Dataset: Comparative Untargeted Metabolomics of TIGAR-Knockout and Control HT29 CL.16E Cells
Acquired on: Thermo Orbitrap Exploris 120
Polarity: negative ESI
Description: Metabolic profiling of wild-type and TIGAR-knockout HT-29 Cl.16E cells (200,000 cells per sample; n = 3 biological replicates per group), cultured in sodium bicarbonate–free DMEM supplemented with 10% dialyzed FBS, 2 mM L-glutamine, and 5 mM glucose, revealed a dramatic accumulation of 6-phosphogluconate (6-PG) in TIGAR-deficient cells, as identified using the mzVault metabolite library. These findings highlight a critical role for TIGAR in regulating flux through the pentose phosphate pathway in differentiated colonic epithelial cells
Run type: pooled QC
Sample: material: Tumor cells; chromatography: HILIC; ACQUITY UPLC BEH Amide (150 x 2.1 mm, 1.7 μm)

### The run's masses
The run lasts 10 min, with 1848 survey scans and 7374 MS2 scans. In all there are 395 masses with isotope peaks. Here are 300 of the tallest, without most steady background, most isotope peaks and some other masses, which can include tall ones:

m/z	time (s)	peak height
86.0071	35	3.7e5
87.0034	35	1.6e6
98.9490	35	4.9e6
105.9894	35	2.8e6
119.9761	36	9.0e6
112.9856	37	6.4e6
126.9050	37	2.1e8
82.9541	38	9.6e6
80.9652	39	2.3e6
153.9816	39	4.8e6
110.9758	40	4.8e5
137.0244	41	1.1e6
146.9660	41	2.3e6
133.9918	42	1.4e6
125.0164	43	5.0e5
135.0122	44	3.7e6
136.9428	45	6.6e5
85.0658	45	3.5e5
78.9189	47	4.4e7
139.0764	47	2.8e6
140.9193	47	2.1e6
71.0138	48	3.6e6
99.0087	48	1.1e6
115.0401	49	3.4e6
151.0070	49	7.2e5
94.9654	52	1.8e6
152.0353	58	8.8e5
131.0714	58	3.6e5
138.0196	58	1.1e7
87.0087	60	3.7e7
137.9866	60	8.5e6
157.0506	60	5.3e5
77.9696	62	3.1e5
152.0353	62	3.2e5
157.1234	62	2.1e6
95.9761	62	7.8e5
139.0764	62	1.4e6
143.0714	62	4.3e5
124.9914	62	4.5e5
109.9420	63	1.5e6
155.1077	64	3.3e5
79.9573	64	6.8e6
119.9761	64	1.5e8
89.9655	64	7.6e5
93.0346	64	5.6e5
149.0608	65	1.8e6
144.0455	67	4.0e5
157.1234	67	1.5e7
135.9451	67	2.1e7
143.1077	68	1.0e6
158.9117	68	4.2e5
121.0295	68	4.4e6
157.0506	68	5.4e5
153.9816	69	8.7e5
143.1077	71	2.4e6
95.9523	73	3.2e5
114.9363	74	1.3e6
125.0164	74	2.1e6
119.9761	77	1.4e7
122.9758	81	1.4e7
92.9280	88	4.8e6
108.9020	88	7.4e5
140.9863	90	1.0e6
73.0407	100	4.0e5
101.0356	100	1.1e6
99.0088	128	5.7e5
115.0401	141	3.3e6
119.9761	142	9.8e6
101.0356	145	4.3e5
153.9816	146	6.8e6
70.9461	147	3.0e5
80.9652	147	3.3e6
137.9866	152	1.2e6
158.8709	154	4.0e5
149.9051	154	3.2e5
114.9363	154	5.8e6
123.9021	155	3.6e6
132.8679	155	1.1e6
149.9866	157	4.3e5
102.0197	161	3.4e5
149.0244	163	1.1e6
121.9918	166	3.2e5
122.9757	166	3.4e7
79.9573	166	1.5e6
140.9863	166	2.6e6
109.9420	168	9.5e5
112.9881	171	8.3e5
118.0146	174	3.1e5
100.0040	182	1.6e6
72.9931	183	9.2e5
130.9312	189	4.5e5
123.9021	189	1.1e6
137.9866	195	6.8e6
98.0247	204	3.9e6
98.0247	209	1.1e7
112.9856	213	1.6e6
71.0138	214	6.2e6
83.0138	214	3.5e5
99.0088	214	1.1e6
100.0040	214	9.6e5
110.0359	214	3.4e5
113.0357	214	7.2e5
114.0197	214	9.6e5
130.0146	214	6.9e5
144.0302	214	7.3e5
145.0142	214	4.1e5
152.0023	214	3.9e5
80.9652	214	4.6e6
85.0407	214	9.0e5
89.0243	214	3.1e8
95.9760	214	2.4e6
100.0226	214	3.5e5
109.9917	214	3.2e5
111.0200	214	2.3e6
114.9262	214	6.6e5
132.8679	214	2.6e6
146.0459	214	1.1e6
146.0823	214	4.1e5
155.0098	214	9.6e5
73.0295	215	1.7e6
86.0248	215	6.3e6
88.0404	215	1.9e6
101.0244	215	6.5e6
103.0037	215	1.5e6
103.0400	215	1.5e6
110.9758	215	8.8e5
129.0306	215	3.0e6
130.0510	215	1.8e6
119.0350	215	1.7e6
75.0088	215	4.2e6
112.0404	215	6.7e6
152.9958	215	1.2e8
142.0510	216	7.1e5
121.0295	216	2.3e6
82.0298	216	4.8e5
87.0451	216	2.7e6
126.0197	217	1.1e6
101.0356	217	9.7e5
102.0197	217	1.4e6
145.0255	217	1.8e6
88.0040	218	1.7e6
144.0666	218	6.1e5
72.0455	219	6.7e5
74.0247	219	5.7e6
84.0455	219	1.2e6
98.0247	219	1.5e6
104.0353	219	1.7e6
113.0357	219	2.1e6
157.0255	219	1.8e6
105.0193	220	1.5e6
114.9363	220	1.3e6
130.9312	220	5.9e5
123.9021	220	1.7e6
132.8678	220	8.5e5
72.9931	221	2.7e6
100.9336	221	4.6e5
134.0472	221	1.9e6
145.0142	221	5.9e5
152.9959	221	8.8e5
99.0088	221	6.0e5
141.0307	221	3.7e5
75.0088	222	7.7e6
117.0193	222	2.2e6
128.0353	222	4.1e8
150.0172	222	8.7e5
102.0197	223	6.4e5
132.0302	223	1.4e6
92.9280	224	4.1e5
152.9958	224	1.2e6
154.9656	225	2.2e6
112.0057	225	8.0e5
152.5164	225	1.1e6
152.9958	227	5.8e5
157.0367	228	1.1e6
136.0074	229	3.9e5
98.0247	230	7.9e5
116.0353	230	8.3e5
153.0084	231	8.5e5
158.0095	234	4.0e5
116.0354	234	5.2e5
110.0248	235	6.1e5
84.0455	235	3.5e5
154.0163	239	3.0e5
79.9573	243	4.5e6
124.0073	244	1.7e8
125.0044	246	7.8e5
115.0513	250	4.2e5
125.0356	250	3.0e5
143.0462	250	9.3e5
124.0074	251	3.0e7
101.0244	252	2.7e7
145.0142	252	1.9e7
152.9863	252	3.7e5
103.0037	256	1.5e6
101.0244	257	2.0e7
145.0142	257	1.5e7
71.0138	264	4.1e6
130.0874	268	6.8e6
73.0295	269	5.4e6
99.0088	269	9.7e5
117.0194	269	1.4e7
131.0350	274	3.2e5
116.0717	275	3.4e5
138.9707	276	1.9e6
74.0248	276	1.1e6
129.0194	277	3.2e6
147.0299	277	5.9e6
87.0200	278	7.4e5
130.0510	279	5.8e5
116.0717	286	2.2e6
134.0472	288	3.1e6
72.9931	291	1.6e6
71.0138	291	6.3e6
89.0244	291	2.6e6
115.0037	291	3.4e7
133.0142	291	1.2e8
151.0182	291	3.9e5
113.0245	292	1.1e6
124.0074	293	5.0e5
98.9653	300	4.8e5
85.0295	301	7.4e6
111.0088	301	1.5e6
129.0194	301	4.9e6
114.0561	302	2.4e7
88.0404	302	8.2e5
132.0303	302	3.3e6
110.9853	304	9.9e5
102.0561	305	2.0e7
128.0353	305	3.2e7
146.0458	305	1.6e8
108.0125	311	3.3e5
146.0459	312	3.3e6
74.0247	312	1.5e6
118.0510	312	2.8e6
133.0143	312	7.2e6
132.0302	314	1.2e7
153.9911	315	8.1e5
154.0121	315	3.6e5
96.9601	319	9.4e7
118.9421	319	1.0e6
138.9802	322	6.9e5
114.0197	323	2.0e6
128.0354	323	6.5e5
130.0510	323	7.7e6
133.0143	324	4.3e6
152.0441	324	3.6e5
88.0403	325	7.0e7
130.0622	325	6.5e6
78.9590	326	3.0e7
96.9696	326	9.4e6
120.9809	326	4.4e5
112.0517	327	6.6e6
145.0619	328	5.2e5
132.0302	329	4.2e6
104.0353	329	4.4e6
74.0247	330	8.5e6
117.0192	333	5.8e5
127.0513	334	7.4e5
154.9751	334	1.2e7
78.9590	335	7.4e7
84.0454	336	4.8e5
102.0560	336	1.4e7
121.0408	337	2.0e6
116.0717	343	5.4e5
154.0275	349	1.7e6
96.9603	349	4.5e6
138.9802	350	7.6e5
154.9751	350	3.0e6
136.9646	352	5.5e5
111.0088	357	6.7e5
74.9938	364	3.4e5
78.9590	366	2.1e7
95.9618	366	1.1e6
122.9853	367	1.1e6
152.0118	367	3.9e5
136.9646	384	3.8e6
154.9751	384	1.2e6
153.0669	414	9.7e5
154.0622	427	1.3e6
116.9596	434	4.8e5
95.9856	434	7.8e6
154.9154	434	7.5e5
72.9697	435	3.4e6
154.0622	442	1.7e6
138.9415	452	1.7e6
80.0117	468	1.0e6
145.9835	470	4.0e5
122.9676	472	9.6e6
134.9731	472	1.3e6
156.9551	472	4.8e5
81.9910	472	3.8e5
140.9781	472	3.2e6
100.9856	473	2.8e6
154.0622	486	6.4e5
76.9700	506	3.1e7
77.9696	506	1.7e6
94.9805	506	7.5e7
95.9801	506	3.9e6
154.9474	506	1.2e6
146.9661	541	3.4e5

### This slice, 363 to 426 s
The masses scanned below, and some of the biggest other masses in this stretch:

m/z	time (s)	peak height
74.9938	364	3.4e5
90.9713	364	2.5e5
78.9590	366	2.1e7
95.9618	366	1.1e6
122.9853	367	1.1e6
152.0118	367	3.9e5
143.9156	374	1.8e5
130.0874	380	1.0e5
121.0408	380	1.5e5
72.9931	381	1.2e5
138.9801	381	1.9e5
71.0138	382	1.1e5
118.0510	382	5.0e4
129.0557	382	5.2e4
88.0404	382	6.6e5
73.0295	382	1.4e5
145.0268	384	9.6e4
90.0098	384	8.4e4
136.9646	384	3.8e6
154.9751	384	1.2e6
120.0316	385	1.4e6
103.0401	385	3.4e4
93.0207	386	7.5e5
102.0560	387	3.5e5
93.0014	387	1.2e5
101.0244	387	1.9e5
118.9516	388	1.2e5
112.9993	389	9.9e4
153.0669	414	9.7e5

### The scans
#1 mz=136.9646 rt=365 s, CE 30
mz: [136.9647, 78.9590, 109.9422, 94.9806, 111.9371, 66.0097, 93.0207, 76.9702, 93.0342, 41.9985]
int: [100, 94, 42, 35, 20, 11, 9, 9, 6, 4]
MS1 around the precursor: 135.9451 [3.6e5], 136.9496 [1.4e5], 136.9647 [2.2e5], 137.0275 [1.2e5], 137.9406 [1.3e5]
Reads as inorganic or metal-containing ion. Estimated probability 0.80. The spectrum may be mixed.

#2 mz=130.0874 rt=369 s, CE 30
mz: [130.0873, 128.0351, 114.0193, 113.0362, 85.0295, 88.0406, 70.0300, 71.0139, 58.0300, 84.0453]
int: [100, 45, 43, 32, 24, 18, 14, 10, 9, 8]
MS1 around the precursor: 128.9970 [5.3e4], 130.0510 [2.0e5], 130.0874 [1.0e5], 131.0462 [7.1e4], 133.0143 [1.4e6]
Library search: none. Formula: undetermined. Losses from the precursor: C3H6 to 88.0406, C2H7N to 85.0295. Small ions: 88.0406 C3H6NO2-, 85.0295 C4H5O2-, 84.0453 C4H6NO-, 71.0139 C3H3O2-, 70.0300 C3H4NO-, 58.0300 C2H4NO-. The spectrum may be mixed.

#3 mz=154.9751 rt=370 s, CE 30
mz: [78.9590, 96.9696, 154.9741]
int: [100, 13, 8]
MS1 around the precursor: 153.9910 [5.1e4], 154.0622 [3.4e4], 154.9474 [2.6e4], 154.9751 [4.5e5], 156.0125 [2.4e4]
Tentatively 2-Phosphoglycolic Acid, O=C(O)COP(=O)(O)O (C2H5O6P, [M-H]-). Estimated probability 0.62.
Possible structures for C2H5O6P [M-H]- (probability): 2-Phosphoglycolic Acid, O=C(O)COP(=O)(O)O 62%; [(1R)-1-hydroxy-2-oxoethyl] dihydrogen phosphate, O=CC(O)OP(=O)(O)O 4%; other 34%
Peaks: 154.9741 precursor; 96.9696 H2O4P- loss of C2H2O2; 78.9590 O3P- loss of C2H4O3

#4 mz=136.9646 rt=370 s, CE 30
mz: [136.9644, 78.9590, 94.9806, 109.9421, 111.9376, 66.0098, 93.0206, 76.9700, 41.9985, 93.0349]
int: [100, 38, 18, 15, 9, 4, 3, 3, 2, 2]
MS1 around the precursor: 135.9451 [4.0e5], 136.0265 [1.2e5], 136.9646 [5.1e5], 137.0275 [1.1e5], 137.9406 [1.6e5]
Reads as inorganic or metal-containing ion. This scan alone may not settle the call. Estimated probability 0.78.

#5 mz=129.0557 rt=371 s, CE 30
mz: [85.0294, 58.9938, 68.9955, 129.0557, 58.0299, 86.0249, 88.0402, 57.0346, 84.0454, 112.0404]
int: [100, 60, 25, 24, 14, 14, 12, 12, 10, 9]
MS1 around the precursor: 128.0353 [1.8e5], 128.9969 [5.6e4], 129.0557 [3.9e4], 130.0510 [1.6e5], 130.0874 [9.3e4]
Composition C6H9O3-; not identified further. The spectrum may be mixed.

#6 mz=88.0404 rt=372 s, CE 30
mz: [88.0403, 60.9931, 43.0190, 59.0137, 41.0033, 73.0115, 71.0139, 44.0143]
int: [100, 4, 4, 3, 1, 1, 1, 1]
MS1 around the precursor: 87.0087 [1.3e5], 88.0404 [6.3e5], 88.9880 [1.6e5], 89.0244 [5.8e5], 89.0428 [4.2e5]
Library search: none. Formula: undetermined. Losses from the precursor: NH3 to 71.0139, CH3NO to 43.0190. Small ions: 71.0139 C3H3O2-, 59.0137 C2H3O2-, 43.0190 C2H3O-, 41.0033 C2HO-.

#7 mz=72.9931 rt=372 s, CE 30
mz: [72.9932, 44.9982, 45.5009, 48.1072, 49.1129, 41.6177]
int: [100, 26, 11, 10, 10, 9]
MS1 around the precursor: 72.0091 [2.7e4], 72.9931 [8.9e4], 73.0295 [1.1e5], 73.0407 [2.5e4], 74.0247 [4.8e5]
Composition C2HO3-; not identified further. This scan alone may not settle the call. The spectrum may be mixed.

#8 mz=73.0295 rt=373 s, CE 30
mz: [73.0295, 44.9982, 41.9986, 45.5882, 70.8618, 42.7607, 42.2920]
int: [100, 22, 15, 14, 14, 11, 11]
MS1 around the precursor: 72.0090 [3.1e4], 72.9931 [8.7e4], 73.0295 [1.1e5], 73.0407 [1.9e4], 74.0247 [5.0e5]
Likely formula C3H6O2 ([M-H]-, ion C3H5O2-). The spectrum may be mixed.

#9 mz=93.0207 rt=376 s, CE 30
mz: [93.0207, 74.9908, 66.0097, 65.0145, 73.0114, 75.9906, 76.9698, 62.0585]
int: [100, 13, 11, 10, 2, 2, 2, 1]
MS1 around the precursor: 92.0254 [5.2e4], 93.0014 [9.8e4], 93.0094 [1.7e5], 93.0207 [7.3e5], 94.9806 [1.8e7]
Likely formula C3H2N4 ([M-H]-, ion C3HN4-).

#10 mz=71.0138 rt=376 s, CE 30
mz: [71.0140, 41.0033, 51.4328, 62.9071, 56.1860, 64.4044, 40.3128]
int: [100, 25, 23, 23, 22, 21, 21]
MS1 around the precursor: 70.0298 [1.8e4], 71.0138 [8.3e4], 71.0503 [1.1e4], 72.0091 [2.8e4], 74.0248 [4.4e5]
Ion formula probably C3H3O2-. May be an in-source fragment.

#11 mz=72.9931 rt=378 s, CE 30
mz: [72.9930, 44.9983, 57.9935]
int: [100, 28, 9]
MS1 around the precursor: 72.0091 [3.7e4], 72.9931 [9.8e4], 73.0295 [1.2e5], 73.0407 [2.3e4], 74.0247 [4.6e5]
Likely formula C2H2O3 ([M-H]-, ion C2HO3-). Estimated probability 0.98. The spectrum may be mixed.
Possible structures for C2H2O3 [M-H]- (probability): glyoxylate, O=CC(=O)O 37%; 3-hydroxyoxiran-2-one, O=C1OC1O 5%; 2,4-dioxabicyclo[1.1.0]butan-1-ol, OC12OC1O2 5%; dioxet-3-ol, Oc1coo1 3%; other 50%
Peaks: 72.9930 precursor; 44.9983 CHO2- loss of CO

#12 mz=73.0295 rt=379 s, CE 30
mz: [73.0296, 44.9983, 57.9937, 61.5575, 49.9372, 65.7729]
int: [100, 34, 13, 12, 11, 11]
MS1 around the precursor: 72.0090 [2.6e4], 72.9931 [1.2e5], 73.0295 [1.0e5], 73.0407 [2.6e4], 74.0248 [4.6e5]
Composition C3H5O2-; not identified further. The spectrum may be mixed.

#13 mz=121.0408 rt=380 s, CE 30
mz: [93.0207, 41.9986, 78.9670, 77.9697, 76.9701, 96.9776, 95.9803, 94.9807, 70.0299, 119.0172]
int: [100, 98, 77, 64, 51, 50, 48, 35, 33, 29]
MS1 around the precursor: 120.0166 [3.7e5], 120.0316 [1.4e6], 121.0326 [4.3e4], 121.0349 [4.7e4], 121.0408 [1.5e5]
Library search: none. Formula: undetermined. The spectrum may be mixed.

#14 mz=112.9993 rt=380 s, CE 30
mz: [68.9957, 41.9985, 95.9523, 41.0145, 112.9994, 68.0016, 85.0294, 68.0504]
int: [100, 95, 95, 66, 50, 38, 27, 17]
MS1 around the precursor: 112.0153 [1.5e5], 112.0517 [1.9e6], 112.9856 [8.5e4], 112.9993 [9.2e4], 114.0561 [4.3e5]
Likely formula C3H2N2O3 ([M-H]-, ion C3HN2O3-). The spectrum may be mixed.

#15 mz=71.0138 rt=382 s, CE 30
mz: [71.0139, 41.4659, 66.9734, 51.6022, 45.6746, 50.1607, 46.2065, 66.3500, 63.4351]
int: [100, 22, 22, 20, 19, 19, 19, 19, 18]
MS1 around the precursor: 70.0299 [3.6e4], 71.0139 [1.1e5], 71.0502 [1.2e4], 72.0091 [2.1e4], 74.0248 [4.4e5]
Composition C3H3O2-; not identified further. May be an in-source fragment. Some main peaks are unassigned, so the spectrum may be mixed.

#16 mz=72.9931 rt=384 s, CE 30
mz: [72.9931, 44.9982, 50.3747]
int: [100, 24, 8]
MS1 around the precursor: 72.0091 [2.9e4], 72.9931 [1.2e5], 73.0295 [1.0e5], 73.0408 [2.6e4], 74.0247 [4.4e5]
Tentatively glyoxylate, O=CC(=O)O (C2H2O3, [M-H]-). This scan alone may not settle the call. Estimated probability 0.58. The spectrum may be mixed.
Possible structures for C2H2O3 [M-H]- (probability): glyoxylate, O=CC(=O)O 58%; 3-hydroxyoxiran-2-one, O=C1OC1O 5%; 2,4-dioxabicyclo[1.1.0]butan-1-ol, OC12OC1O2 5%; dioxet-3-ol, Oc1coo1 3%; other 29%
Peaks: 72.9931 precursor; 44.9982 CHO2- loss of CO

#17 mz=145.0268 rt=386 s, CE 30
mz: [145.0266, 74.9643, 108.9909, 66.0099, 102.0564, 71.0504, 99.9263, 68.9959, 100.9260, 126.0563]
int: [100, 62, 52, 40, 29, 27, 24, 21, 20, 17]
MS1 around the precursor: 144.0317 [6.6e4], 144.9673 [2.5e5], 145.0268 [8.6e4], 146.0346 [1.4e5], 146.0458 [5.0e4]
Ion formula probably C5HN6-. This spectrum alone may not be enough to confirm it. The spectrum may be mixed.

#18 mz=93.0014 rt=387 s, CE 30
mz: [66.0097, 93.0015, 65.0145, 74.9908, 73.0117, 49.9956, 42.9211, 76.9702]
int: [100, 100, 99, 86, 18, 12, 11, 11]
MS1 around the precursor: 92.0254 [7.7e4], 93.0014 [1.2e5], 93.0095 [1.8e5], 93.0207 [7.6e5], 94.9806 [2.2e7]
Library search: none. Formula: undetermined. Losses from the precursor: H2O to 74.9908. The spectrum may be mixed.

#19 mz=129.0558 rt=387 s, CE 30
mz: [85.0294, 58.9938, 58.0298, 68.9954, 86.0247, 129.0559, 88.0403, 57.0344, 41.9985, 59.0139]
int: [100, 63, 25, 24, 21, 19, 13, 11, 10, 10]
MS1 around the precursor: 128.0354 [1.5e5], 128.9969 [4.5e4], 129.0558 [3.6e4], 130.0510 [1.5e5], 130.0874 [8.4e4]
Composition C6H9O3-; not identified further. The spectrum may be mixed.

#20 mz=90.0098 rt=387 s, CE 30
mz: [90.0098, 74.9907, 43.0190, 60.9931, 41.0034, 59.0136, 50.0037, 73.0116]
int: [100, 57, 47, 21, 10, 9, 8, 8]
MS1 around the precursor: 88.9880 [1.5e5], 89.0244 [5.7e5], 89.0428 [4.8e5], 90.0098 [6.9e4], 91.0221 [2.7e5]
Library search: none. Formula: undetermined. Small ions: 41.0034 C2HO-. The spectrum may be mixed.

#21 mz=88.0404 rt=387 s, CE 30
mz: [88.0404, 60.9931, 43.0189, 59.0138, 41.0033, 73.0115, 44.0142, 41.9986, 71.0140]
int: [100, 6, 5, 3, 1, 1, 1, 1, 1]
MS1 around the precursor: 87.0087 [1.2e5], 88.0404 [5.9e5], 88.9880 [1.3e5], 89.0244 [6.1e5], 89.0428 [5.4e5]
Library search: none. Formula: undetermined. Losses from the precursor: NH3 to 71.0140, CH3NO to 43.0189, C2H6O to 41.9986. Small ions: 71.0140 C3H3O2-, 59.0138 C2H3O2-, 43.0189 C2H3O-, 41.0033 C2HO-.

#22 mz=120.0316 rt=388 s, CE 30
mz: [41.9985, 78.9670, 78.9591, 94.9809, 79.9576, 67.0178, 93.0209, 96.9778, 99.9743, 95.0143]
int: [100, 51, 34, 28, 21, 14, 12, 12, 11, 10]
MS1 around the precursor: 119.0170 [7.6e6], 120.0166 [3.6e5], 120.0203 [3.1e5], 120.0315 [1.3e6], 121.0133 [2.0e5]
Composition C4H2N5-; not identified further. This scan alone may not settle the call. Some main peaks are unassigned, so the spectrum may be mixed.

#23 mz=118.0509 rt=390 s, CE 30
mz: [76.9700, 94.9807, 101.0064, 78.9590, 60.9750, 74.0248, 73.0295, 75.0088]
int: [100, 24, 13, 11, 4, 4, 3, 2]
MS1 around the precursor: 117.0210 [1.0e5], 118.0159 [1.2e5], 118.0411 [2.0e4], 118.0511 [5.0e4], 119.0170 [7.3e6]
Ion formula probably C4H8NO3-. Some main peaks are unassigned, so the spectrum may be mixed. The spectrum may be mixed.

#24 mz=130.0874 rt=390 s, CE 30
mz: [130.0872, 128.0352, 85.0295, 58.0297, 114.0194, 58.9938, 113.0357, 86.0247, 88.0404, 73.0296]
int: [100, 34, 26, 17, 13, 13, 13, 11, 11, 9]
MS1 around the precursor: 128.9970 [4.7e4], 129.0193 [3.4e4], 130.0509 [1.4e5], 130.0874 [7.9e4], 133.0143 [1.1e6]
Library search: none. Formula: undetermined. Losses from the precursor: C3H6 to 88.0404, C2H7N to 85.0295. Small ions: 88.0404 C3H6NO2-, 86.0247 C3H4NO2-, 85.0295 C4H5O2-, 73.0296 C3H5O2-, 58.0297 C2H4NO-. The spectrum may be mixed.

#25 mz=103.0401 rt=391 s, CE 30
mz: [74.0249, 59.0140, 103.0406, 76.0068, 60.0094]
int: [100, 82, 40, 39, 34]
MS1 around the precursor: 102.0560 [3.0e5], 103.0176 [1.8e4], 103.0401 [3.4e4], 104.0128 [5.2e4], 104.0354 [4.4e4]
Composition C4H7O3-; not identified further. The spectrum may be mixed.

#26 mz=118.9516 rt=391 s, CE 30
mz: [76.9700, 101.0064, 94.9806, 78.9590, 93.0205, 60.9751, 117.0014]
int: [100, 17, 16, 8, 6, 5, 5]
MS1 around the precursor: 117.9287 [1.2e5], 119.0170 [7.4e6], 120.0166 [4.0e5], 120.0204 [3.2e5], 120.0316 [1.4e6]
Reads as inorganic or metal-containing ion. Estimated probability 0.80. The spectrum may be mixed.

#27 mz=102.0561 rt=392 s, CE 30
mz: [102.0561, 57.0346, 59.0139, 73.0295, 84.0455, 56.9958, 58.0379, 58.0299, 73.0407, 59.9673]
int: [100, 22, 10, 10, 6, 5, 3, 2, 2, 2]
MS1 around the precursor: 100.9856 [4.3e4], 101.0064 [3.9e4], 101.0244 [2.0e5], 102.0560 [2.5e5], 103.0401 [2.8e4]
Composition C4H8NO2-; not identified further. Estimated probability 1.00.
Peaks: 102.0561 precursor; 84.0455 C4H6NO- loss of H2O; 73.0295 C3H5O2- loss of CH3N; 59.0139 C2H3O2- loss of C2H5N; 58.0299 C2H4NO- loss of C2H4O; 57.0346 C3H5O- loss of CH3NO

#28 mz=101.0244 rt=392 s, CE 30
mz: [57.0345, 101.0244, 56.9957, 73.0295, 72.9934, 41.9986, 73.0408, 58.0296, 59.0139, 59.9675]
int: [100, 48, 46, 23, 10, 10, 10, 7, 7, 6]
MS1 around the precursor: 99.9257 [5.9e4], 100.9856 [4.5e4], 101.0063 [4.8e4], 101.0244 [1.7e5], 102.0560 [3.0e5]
Composition C4H5O3-; not identified further. Estimated probability 1.00.
Peaks: 101.0244 precursor; 73.0295 C3H5O2- loss of CO; 72.9934 C2HO3- loss of C2H4; 59.0139 C2H3O2- loss of C2H2O; 57.0345 C3H5O- loss of CO2

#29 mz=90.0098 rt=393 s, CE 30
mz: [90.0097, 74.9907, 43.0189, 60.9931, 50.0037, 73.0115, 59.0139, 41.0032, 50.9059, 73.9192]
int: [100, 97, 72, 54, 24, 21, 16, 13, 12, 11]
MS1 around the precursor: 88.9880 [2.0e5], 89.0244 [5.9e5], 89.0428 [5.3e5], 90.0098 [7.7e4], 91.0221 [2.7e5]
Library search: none. Formula: undetermined. Small ions: 41.0032 C2HO-.

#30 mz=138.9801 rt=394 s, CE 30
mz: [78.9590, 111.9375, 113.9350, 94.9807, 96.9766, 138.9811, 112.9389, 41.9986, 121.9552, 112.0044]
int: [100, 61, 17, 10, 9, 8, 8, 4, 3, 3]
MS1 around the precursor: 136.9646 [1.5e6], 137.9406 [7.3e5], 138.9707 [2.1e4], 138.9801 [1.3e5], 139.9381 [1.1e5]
Composition C2H4O5P-; not identified further. Estimated probability 1.00.
Peaks: 138.9811 precursor; 78.9590 O3P- loss of C2H4O2

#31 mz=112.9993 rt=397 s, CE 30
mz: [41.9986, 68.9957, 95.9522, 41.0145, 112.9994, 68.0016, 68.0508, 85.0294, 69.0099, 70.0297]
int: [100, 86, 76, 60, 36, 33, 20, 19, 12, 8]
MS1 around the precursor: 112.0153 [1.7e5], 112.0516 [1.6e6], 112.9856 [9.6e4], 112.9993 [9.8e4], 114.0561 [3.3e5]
Likely formula C3H2N2O3 ([M-H]-, ion C3HN2O3-). Estimated probability 0.97.
Possible structures for C3H2N2O3 [M-H]- (probability): Parabanic acid, O=C1NC(=O)C(=O)N1 20%; 5-imino-1,3-oxazolidine-2,4-dione, N=C1OC(=O)NC1=O 5%; other 75%
Peaks: 112.9994 precursor; 69.0099 C2HN2O- loss of CO2; 68.0016 C2N2O-•; 41.9986 CNO- loss of C2HNO2

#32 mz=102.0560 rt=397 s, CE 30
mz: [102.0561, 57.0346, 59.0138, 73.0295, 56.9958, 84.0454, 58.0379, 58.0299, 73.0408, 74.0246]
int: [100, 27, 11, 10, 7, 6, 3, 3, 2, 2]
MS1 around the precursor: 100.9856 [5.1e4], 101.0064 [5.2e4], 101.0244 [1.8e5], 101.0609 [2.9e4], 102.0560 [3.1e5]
Composition C4H8NO2-; not identified further. Estimated probability 1.00.
Peaks: 102.0561 precursor; 84.0454 C4H6NO- loss of H2O; 74.0246 C2H4NO2- loss of C2H4; 73.0295 C3H5O2- loss of CH3N; 59.0138 C2H3O2- loss of C2H5N; 58.0299 C2H4NO- loss of C2H4O; 57.0346 C3H5O- loss of CH3NO

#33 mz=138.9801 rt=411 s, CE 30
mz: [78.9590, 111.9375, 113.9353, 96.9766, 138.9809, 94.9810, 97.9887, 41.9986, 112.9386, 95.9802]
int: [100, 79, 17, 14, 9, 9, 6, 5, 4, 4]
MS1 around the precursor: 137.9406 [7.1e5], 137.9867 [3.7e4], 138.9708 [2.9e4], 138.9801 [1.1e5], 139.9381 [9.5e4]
Composition C2H4O5P-; not identified further. The spectrum may be mixed.

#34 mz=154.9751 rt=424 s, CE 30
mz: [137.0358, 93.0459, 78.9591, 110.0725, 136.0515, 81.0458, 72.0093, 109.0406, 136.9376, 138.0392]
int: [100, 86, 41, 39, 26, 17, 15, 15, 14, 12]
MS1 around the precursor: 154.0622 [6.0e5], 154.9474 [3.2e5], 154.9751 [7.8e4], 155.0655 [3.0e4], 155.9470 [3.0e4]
Ion formula probably C2H4O6P-. The spectrum may be mixed.

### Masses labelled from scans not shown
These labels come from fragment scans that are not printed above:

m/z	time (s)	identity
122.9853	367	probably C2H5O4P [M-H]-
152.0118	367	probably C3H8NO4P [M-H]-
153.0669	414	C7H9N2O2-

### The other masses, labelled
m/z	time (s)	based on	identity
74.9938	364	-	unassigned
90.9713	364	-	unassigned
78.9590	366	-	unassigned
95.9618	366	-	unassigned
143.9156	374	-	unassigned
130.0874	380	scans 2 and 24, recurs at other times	unassigned (perhaps background, or a peak's tail)
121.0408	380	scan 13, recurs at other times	unassigned (perhaps background, or a peak's tail)
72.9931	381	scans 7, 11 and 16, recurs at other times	tentatively glyoxylate, C2H2O3 [M-H]- (the spectrum may be mixed) (perhaps background, or a peak's tail)
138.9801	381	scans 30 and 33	C2H4O5P-
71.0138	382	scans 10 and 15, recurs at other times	tentatively C3H3O2- (perhaps background, or a peak's tail)
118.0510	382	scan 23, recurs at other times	tentatively C4H8NO3- (the spectrum may be mixed) (perhaps background, or a peak's tail)
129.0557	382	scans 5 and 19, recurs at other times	probably C6H9O3- (the spectrum may be mixed) (perhaps background, or a peak's tail)
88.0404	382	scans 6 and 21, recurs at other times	unassigned (perhaps background, or a peak's tail)
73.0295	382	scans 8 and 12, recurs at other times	probably C3H6O2 [M-H]- (the spectrum may be mixed) (perhaps background, or a peak's tail)
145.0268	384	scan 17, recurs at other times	tentatively C5HN6- (the spectrum may be mixed) (perhaps background, or a peak's tail)
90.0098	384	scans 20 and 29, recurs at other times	unassigned (perhaps background, or a peak's tail)
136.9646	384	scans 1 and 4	probably an inorganic or metal-containing ion
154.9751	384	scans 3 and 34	tentatively 2-Phosphoglycolic Acid, C2H5O6P [M-H]-
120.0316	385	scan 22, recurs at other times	probably C4H2N5- (the spectrum may be mixed) (perhaps background, or a peak's tail)
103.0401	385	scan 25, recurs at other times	probably C4H7O3- (the spectrum may be mixed) (perhaps background, or a peak's tail)
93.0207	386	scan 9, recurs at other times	probably C3H2N4 [M-H]- (perhaps background, or a peak's tail)
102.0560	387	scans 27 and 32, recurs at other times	C4H8NO2- (perhaps background, or a peak's tail)
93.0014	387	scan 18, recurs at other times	unassigned (perhaps background, or a peak's tail)
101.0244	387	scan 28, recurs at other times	C4H5O3- (perhaps background, or a peak's tail)
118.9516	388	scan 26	probably an inorganic or metal-containing ion
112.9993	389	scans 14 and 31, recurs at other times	probably C3H2N2O3 [M-H]- (the spectrum may be mixed) (perhaps background, or a peak's tail)